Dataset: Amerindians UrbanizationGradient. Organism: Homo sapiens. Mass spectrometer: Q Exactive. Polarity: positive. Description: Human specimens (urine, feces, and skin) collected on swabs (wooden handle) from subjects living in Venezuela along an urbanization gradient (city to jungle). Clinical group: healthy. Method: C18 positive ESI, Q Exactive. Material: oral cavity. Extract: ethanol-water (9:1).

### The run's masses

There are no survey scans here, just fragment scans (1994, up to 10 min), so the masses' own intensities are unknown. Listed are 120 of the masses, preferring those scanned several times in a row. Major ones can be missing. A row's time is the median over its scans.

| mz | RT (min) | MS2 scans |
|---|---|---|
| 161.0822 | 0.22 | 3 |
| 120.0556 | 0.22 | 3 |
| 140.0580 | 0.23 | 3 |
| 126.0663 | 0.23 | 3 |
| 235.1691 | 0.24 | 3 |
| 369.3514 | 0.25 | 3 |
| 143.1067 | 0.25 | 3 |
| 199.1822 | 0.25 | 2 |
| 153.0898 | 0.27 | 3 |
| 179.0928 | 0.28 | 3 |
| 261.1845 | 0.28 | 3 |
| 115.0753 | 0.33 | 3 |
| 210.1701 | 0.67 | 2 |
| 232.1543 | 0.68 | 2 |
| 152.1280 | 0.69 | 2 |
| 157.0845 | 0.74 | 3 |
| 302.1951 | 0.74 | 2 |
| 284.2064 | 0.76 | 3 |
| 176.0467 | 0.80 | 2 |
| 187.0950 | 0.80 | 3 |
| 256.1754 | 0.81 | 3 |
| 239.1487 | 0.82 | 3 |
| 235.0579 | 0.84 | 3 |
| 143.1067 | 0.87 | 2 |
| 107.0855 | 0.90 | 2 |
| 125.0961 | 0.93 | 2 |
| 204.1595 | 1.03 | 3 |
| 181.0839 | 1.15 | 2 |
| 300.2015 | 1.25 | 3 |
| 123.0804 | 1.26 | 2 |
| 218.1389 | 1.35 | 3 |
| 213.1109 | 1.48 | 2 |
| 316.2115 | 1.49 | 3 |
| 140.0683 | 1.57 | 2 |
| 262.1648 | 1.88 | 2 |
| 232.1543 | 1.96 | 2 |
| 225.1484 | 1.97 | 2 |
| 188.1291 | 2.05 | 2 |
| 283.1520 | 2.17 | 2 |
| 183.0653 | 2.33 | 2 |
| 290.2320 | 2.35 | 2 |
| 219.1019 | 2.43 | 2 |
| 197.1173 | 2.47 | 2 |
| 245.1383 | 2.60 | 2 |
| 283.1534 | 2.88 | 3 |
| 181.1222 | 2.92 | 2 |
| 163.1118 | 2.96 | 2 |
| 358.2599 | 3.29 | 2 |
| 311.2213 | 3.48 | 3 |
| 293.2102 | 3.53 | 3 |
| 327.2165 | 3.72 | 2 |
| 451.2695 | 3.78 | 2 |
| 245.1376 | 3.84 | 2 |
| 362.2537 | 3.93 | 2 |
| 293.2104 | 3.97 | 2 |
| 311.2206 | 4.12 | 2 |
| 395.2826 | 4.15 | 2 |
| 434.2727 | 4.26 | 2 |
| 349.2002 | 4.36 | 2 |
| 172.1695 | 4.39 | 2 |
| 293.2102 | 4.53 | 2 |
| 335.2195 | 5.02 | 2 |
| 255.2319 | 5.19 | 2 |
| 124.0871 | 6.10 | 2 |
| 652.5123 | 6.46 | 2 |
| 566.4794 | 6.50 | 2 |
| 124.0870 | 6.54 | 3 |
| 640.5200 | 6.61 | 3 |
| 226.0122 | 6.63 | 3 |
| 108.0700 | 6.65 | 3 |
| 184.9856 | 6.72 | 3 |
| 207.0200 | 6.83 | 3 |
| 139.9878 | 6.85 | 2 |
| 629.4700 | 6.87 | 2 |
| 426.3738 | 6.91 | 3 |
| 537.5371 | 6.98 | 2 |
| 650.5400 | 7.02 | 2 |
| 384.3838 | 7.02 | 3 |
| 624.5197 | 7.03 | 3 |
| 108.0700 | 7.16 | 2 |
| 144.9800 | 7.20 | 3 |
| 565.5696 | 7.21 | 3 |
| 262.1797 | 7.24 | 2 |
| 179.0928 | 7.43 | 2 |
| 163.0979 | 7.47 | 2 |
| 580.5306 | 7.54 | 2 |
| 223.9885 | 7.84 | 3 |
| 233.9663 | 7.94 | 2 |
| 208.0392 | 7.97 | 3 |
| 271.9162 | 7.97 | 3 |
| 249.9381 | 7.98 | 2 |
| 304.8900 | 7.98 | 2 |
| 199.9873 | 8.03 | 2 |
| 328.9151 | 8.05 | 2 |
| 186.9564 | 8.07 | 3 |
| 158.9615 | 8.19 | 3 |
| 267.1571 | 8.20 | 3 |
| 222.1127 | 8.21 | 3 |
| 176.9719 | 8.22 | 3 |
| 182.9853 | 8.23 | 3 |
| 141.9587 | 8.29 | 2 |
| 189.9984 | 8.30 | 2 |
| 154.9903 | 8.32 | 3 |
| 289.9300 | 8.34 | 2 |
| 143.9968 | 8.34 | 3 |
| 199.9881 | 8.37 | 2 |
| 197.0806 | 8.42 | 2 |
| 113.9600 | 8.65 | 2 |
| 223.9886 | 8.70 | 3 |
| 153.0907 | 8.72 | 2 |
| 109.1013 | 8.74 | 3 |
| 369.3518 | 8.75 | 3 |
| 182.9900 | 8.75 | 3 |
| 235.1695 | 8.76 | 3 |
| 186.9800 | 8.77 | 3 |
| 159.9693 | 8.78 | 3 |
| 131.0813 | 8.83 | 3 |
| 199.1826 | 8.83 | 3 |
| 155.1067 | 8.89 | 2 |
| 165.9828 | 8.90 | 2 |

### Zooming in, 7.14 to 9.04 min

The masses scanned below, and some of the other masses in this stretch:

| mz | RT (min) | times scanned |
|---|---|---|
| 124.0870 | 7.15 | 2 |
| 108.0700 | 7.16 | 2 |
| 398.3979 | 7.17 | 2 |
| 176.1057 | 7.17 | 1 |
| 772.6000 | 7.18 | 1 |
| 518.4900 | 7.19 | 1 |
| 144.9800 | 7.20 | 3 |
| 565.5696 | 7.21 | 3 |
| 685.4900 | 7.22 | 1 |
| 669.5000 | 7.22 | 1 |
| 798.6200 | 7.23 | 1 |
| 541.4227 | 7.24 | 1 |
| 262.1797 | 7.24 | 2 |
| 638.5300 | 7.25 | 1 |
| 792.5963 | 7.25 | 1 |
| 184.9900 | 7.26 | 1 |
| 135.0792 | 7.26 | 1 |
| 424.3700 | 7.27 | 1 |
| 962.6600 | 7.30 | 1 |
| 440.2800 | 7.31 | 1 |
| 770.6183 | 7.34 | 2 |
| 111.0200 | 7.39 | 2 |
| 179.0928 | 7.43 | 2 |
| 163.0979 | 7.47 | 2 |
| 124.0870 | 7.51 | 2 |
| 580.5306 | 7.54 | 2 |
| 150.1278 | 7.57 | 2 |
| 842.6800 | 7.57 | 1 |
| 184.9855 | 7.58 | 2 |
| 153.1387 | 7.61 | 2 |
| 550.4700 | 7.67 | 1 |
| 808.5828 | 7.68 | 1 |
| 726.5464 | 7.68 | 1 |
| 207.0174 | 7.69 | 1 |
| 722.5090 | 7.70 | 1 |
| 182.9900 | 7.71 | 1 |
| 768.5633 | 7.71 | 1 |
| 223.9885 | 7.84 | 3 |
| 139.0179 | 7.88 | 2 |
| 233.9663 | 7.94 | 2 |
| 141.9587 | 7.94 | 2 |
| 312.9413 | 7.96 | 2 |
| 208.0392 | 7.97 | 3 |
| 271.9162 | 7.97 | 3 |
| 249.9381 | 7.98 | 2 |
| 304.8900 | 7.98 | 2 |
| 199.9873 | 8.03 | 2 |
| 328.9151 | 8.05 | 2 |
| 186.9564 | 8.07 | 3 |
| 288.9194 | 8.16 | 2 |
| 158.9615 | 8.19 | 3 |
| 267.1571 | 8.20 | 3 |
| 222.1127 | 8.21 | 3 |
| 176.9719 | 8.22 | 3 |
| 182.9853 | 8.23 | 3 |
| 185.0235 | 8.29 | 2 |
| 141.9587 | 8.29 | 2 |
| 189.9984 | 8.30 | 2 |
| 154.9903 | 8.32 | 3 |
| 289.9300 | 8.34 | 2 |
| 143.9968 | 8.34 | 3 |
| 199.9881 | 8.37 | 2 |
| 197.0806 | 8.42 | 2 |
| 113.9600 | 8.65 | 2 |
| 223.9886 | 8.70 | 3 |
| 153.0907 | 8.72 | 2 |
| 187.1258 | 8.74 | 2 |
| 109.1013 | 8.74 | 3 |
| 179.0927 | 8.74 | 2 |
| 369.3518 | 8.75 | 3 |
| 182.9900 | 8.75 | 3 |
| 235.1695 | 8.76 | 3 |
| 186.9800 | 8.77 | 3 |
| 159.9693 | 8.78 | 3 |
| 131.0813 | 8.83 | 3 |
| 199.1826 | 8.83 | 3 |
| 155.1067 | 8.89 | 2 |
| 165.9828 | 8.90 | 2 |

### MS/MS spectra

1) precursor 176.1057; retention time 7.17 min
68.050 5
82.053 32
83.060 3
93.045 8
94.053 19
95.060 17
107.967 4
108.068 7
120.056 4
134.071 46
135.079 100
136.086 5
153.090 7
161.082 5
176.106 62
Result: Best ion formula, uncertain: C9H15NNaO+. This ion alone may not settle the call.

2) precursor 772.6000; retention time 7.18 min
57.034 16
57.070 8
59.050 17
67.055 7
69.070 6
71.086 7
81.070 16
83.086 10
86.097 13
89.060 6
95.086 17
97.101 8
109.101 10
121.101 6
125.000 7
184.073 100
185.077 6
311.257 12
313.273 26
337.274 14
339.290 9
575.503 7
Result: By mass alone: 109.101 C8H13+, 97.101 C7H13+, 95.086 C7H11+, 89.060 C4H9O2+, 86.097 C5H12N+, 83.086 C6H11+, 81.070 C6H9+, 71.086 C5H11+, 69.070 C5H9+, 67.055 C5H7+, 59.050 C3H7O+, 57.070 C4H9+, 57.034 C3H5O+.

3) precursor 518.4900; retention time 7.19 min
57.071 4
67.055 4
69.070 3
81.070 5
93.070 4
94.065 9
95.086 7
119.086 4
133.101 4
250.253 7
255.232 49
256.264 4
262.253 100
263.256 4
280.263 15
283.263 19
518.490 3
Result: A weak lead: Cer 34:2;O2, C34H65NO3, [M+H-H2O]+.
Peaks:
- 518.490 = precursor
- 283.263 = C18H35O2+
- 280.263 = C18H34NO+
- 262.253 = C18H32N+
- 255.232 = C16H31O2+
- 250.253 = C17H32N+
- 95.086 = C7H11+
- 94.065 = C6H8N+
- 81.070 = C6H9+

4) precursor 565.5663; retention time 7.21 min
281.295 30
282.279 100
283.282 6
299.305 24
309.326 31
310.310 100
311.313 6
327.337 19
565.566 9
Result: [M+H]+ of C36H72N2O2; probably N-[2-(hexadecanoylamino)ethyl]octadecanamide, CCCCCCCCCCCCCCCCCC(=O)NCCNC(=O)CCCCCCCCCCCCCCC or a near isomer.
Peaks:
- 565.566 = precursor
- 327.337 = C20H43N2O+
- 310.310 = C20H40NO+
- 309.326 = C20H41N2+
- 299.305 = C18H39N2O+
- 282.279 = C18H36NO+
- 281.295 = C18H37N2+

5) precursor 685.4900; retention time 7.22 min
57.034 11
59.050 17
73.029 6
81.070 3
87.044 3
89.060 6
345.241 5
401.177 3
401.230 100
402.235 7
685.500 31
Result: By mass alone: 89.060 C4H9O2+, 73.029 C3H5O2+, 59.050 C3H7O+, 57.034 C3H5O+. Formula candidates: C37H70N2O7P+, score 0.10.

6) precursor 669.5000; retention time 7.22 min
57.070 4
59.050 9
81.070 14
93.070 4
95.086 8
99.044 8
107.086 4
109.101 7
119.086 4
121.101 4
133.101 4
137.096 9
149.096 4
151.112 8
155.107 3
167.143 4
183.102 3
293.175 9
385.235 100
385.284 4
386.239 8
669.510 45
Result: By mass alone: 109.101 C8H13+, 95.086 C7H11+, 81.070 C6H9+, 59.050 C3H7O+.

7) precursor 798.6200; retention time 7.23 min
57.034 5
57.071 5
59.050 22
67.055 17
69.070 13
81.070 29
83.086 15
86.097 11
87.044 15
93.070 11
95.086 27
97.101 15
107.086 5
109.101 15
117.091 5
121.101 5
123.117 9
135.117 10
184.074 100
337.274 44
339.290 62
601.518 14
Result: By mass alone: 135.117 C10H15+, 123.117 C9H15+, 109.101 C8H13+, 107.086 C8H11+, 97.101 C7H13+, 95.086 C7H11+, 93.070 C7H9+, 87.044 C4H7O2+, 86.097 C5H12N+, 83.086 C6H11+, 81.070 C6H9+, 69.070 C5H9+, 67.055 C5H7+, 59.050 C3H7O+, 57.071 C4H9+.

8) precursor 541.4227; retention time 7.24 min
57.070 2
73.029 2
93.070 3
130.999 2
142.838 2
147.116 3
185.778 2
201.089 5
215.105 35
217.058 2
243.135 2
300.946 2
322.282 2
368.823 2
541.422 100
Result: By mass alone: 147.116 C11H15+, 93.070 C7H9+, 73.029 C3H5O2+, 57.070 C4H9+.

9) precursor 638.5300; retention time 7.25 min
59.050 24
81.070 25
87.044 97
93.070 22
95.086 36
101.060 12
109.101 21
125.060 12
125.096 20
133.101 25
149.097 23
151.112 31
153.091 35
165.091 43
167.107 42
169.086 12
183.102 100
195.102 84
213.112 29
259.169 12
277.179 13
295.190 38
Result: By mass alone: 151.112 C10H15O+, 149.097 C10H13O+, 125.096 C8H13O+, 125.060 C7H9O2+, 109.101 C8H13+, 101.060 C5H9O2+, 95.086 C7H11+, 93.070 C7H9+, 87.044 C4H7O2+, 81.070 C6H9+, 59.050 C3H7O+.

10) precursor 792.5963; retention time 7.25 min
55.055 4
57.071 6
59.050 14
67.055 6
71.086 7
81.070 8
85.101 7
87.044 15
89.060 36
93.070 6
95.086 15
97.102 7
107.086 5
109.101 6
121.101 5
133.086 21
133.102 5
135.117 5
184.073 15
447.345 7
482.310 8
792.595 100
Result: By mass alone: 135.117 C10H15+, 109.101 C8H13+, 107.086 C8H11+, 97.102 C7H13+, 95.086 C7H11+, 93.070 C7H9+, 89.060 C4H9O2+, 87.044 C4H7O2+, 85.101 C6H13+, 81.070 C6H9+, 71.086 C5H11+, 67.055 C5H7+, 59.050 C3H7O+, 57.071 C4H9+, 55.055 C4H7+.

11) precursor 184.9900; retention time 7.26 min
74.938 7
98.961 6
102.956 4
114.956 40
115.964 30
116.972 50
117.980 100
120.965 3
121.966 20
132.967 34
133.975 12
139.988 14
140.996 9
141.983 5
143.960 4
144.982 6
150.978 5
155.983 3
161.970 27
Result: Likely inorganic or metal-containing ion.

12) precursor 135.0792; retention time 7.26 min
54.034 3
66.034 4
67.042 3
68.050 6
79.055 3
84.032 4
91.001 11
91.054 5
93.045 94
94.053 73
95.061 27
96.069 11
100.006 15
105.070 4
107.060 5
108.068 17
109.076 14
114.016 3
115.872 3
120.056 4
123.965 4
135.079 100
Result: Losses from the precursor: HCN to 108.068. By mass alone: 107.060 C6H7N2+, 95.061 C5H7N2+, 93.045 C5H5N2+, 91.054 C7H7+, 68.050 C4H6N+.

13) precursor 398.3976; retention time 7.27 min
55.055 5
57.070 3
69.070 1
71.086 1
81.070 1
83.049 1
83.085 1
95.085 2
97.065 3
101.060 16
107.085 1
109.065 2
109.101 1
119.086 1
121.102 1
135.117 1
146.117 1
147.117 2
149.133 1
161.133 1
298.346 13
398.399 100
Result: Best ion formula, uncertain: C25H52NO2+. Class: Fatty Acyls.
Candidates for C25H52NO2 [M]+, with the chance of each:
- 0.20 CCCCCCCCCCCCCCCCCC[N+](C)(C)CCCCC(=O)O (in silico)
- 0.80 none of these
Peaks:
- 398.399 = precursor
- 298.346 = C20H44N+
- 161.133 = C12H17+
- 149.133 = C11H17+
- 147.117 = C11H15+
- 146.117 = C7H16NO2+
- 135.117 = C10H15+
- 119.086 = C9H11+
- 109.101 = C8H13+
- 109.065 = C7H9O+
- 107.085 = C8H11+
- 101.060 = C5H9O2+
- 97.065 = C6H9O+
- 95.085 = C7H11+
- 83.085 = C6H11+
- 83.049 = C5H7O+
- 81.070 = C6H9+
- 71.086 = C5H11+
- 69.070 = C5H9+
- 57.070 = C4H9+
- 55.055 = C4H7+

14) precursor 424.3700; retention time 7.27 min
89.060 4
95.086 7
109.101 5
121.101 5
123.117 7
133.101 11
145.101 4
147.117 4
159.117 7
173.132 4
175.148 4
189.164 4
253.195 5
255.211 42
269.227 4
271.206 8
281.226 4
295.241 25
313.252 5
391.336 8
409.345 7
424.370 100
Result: By mass alone: 173.132 C13H17+, 159.117 C12H15+, 147.117 C11H15+, 145.101 C11H13+, 123.117 C9H15+, 109.101 C8H13+, 95.086 C7H11+, 89.060 C4H9O2+.

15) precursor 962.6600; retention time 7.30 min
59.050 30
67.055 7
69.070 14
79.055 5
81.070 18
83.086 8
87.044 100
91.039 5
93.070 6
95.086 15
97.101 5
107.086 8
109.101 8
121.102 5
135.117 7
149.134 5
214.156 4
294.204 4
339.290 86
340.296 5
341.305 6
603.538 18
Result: By mass alone: 135.117 C10H15+, 109.101 C8H13+, 107.086 C8H11+, 97.101 C7H13+, 95.086 C7H11+, 93.070 C7H9+, 91.039 C3H7O3+, 87.044 C4H7O2+, 83.086 C6H11+, 81.070 C6H9+, 69.070 C5H9+, 67.055 C5H7+, 59.050 C3H7O+.

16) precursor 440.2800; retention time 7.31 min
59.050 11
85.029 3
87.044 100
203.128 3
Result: Formula C27H37NO4 ([M+H]+), rings plus double bonds: 10. No structure assigned.
Peaks:
- 87.044 = C4H7O2+
- 59.050 = C3H7O+

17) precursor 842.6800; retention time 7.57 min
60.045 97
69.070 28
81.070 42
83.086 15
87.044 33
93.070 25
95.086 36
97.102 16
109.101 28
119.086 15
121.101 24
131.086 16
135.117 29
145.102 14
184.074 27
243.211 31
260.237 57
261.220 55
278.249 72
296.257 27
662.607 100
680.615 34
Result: By mass alone: 145.102 C11H13+, 135.117 C10H15+, 131.086 C10H11+, 119.086 C9H11+, 109.101 C8H13+, 97.102 C7H13+, 95.086 C7H11+, 93.070 C7H9+, 87.044 C4H7O2+, 83.086 C6H11+, 81.070 C6H9+, 69.070 C5H9+, 60.045 C2H6NO+.

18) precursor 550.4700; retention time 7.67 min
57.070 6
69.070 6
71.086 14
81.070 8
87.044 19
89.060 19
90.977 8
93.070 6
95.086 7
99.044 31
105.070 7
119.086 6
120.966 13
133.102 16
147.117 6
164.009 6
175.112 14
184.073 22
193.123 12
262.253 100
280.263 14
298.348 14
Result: By mass alone: 147.117 C11H15+, 119.086 C9H11+, 105.070 C8H9+, 99.044 C5H7O2+, 95.086 C7H11+, 93.070 C7H9+, 89.060 C4H9O2+, 87.044 C4H7O2+, 81.070 C6H9+, 71.086 C5H11+, 69.070 C5H9+, 57.070 C4H9+. Formula candidates: C30H64NO7+, score 0.34.

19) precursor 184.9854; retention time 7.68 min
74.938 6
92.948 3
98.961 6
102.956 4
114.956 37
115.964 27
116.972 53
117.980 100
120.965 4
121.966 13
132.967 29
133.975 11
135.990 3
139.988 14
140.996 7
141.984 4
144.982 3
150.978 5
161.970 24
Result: Likely inorganic or metal-containing ion.

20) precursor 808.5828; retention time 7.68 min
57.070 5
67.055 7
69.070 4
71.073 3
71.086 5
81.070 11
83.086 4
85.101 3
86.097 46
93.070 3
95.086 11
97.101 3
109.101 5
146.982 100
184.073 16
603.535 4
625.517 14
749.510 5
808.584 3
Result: Ion C44H84NNaO8P+, likely [M+Na]+ of C44H84NO8P; structure open. Class: Glycerophospholipids.
Peaks:
- 808.584 = precursor
- 749.510 = C41H75NaO8P+ loss of C3H9N
- 146.982 = C2H5NaO4P+
- 109.101 = C8H13+
- 95.086 = C7H11+
- 86.097 = C5H12N+
- 83.086 = C6H11+
- 81.070 = C6H9+
- 71.086 = C5H11+
- 67.055 = C5H7+
- 57.070 = C4H9+

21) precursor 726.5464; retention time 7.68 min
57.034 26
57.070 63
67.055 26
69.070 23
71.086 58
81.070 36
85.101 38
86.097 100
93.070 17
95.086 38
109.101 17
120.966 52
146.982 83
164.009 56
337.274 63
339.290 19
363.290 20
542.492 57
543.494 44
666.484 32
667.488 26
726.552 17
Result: Likely the lipid PE O-36:4 (C41H76NO7P, [M+H]+). A better scan would help confirm this.
Peaks:
- 726.552 = precursor
- 666.484 = C38H69NO6P+ loss of C3H8O
- 543.494 = C40H63+
- 542.492 = C36H64NO2+
- 363.290 = C23H39O3+
- 339.290 = C21H39O3+
- 337.274 = C21H37O3+
- 109.101 = C8H13+
- 95.086 = C7H11+
- 93.070 = C7H9+
- 86.097 = C5H12N+
- 85.101 = C6H13+
- 81.070 = C6H9+
- 71.086 = C5H11+
- 69.070 = C5H9+
- 67.055 = C5H7+
- 57.070 = C4H9+
- 57.034 = C3H5O+

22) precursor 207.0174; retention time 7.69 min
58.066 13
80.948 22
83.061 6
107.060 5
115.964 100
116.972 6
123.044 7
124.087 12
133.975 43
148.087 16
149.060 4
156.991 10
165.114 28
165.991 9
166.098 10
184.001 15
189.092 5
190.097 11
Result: Likely inorganic or metal-containing ion. A better scan would help confirm this.

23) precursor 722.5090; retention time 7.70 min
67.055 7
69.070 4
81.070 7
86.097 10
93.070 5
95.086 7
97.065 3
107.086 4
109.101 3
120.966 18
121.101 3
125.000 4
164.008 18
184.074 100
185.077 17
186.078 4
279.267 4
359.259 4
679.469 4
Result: Best ion formula, uncertain: C39H74NNaO7P+. Class: Glycerophospholipids.
Peaks:
- 679.469 = C37H69NaO7P+ loss of C2H5N
- 164.008 = C2H8NNaO4P+
- 95.086 = C7H11+
- 93.070 = C7H9+
- 86.097 = C5H12N+
- 81.070 = C6H9+
- 67.055 = C5H7+

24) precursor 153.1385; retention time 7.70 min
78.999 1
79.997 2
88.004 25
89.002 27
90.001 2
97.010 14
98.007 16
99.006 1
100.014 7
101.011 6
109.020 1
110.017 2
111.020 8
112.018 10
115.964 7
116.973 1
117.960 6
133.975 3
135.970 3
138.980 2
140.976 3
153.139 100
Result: The ion is C9H17N2+. A better scan would help confirm this.

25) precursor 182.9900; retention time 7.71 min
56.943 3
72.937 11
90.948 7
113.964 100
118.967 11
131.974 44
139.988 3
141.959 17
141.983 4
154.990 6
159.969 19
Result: Likely inorganic or metal-containing ion.

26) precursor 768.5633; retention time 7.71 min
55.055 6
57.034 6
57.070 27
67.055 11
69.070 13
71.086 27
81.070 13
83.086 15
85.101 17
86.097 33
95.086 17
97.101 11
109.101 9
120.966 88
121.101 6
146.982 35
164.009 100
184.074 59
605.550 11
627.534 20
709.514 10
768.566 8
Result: By mass alone: 109.101 C8H13+, 97.101 C7H13+, 95.086 C7H11+, 86.097 C5H12N+, 85.101 C6H13+, 83.086 C6H11+, 81.070 C6H9+, 71.086 C5H11+, 69.070 C5H9+, 67.055 C5H7+, 57.070 C4H9+, 57.034 C3H5O+, 55.055 C4H7+.

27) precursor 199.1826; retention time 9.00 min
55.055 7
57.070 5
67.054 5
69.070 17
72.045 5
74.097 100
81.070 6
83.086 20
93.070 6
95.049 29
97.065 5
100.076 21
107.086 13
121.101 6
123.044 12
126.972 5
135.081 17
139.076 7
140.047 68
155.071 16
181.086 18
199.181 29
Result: By mass alone: 100.076 C5H10NO+, 83.086 C6H11+, 81.070 C6H9+, 74.097 C4H12N+, 69.070 C5H9+, 57.070 C4H9+, 55.055 C4H7+.

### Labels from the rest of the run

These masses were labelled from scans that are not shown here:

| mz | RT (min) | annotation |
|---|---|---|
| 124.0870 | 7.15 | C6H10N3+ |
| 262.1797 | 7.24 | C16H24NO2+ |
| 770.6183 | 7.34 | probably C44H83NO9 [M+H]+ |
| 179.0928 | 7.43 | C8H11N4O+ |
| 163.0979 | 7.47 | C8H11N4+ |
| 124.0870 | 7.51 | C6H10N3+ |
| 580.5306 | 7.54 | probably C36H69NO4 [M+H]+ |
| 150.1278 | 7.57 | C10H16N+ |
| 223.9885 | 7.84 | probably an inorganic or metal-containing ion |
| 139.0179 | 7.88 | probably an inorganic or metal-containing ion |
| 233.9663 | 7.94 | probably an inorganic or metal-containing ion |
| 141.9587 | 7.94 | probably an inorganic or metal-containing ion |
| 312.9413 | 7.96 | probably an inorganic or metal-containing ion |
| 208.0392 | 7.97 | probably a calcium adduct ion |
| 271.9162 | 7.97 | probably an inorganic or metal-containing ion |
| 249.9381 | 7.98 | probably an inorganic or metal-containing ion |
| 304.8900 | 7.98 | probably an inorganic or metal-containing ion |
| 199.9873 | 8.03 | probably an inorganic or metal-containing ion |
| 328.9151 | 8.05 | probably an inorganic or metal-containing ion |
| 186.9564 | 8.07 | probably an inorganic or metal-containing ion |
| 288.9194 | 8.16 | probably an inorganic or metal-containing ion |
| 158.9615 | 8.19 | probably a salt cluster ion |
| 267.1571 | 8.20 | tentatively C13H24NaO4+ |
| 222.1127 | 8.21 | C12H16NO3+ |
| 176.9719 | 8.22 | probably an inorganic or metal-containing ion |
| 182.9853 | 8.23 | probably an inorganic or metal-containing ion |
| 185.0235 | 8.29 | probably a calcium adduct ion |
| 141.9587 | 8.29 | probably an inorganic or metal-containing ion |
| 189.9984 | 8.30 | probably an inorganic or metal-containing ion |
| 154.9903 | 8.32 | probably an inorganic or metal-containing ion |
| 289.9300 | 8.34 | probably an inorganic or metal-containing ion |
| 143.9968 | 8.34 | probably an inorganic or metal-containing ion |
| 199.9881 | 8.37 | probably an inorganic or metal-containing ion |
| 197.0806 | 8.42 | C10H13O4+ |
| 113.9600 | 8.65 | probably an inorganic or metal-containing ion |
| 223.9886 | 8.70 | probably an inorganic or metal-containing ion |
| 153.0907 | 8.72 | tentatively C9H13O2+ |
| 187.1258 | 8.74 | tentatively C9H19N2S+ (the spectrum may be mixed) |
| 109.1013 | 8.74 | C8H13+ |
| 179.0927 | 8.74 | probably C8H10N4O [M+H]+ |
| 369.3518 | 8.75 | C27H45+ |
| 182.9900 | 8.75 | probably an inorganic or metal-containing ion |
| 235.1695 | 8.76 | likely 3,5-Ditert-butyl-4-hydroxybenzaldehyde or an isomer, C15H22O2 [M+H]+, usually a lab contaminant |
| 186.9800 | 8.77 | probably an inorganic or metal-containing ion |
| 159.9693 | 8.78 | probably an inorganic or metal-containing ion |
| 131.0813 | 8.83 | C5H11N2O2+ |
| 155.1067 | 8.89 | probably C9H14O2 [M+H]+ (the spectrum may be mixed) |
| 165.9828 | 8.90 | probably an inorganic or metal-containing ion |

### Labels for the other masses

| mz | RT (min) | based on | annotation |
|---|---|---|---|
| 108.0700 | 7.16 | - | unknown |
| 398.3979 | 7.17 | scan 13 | tentatively C25H52NO2+ |
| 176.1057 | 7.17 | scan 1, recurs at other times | tentatively C9H15NNaO+ (perhaps background, or a peak's tail) |
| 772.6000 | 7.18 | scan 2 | unknown |
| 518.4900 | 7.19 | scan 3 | tentatively Cer 34:2;O2, C34H65NO3 [M+H-H2O]+ |
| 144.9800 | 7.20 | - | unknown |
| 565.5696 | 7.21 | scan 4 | likely N-[2-(hexadecanoylamino)ethyl]octadecanamide or an isomer, C36H72N2O2 [M+H]+, usually a lab contaminant |
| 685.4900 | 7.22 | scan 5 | unknown |
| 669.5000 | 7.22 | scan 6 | unknown |
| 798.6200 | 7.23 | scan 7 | unknown |
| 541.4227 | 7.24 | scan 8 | unknown |
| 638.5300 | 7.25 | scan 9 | unknown |
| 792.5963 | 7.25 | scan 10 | unknown |
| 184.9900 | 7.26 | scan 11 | probably an inorganic or metal-containing ion |
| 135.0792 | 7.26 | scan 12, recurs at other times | unknown (perhaps background, or a peak's tail) |
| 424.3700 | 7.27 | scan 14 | unknown |
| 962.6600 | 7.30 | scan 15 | unknown |
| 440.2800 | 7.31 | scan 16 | probably C27H37NO4 [M+H]+ |
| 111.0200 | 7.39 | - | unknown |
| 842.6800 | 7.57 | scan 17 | unknown |
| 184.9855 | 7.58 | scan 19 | probably an inorganic or metal-containing ion |
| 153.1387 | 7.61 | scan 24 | probably C9H17N2+ |
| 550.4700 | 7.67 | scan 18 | unknown |
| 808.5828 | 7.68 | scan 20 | probably C44H84NO8P [M+Na]+ |
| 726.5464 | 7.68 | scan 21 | likely PE O-36:4, C41H76NO7P [M+H]+ |
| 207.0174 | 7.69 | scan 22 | probably an inorganic or metal-containing ion |
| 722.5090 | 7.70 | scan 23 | tentatively C39H74NNaO7P+ |
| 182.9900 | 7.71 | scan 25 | probably an inorganic or metal-containing ion |
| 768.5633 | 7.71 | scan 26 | unknown |
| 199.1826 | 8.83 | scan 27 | unknown |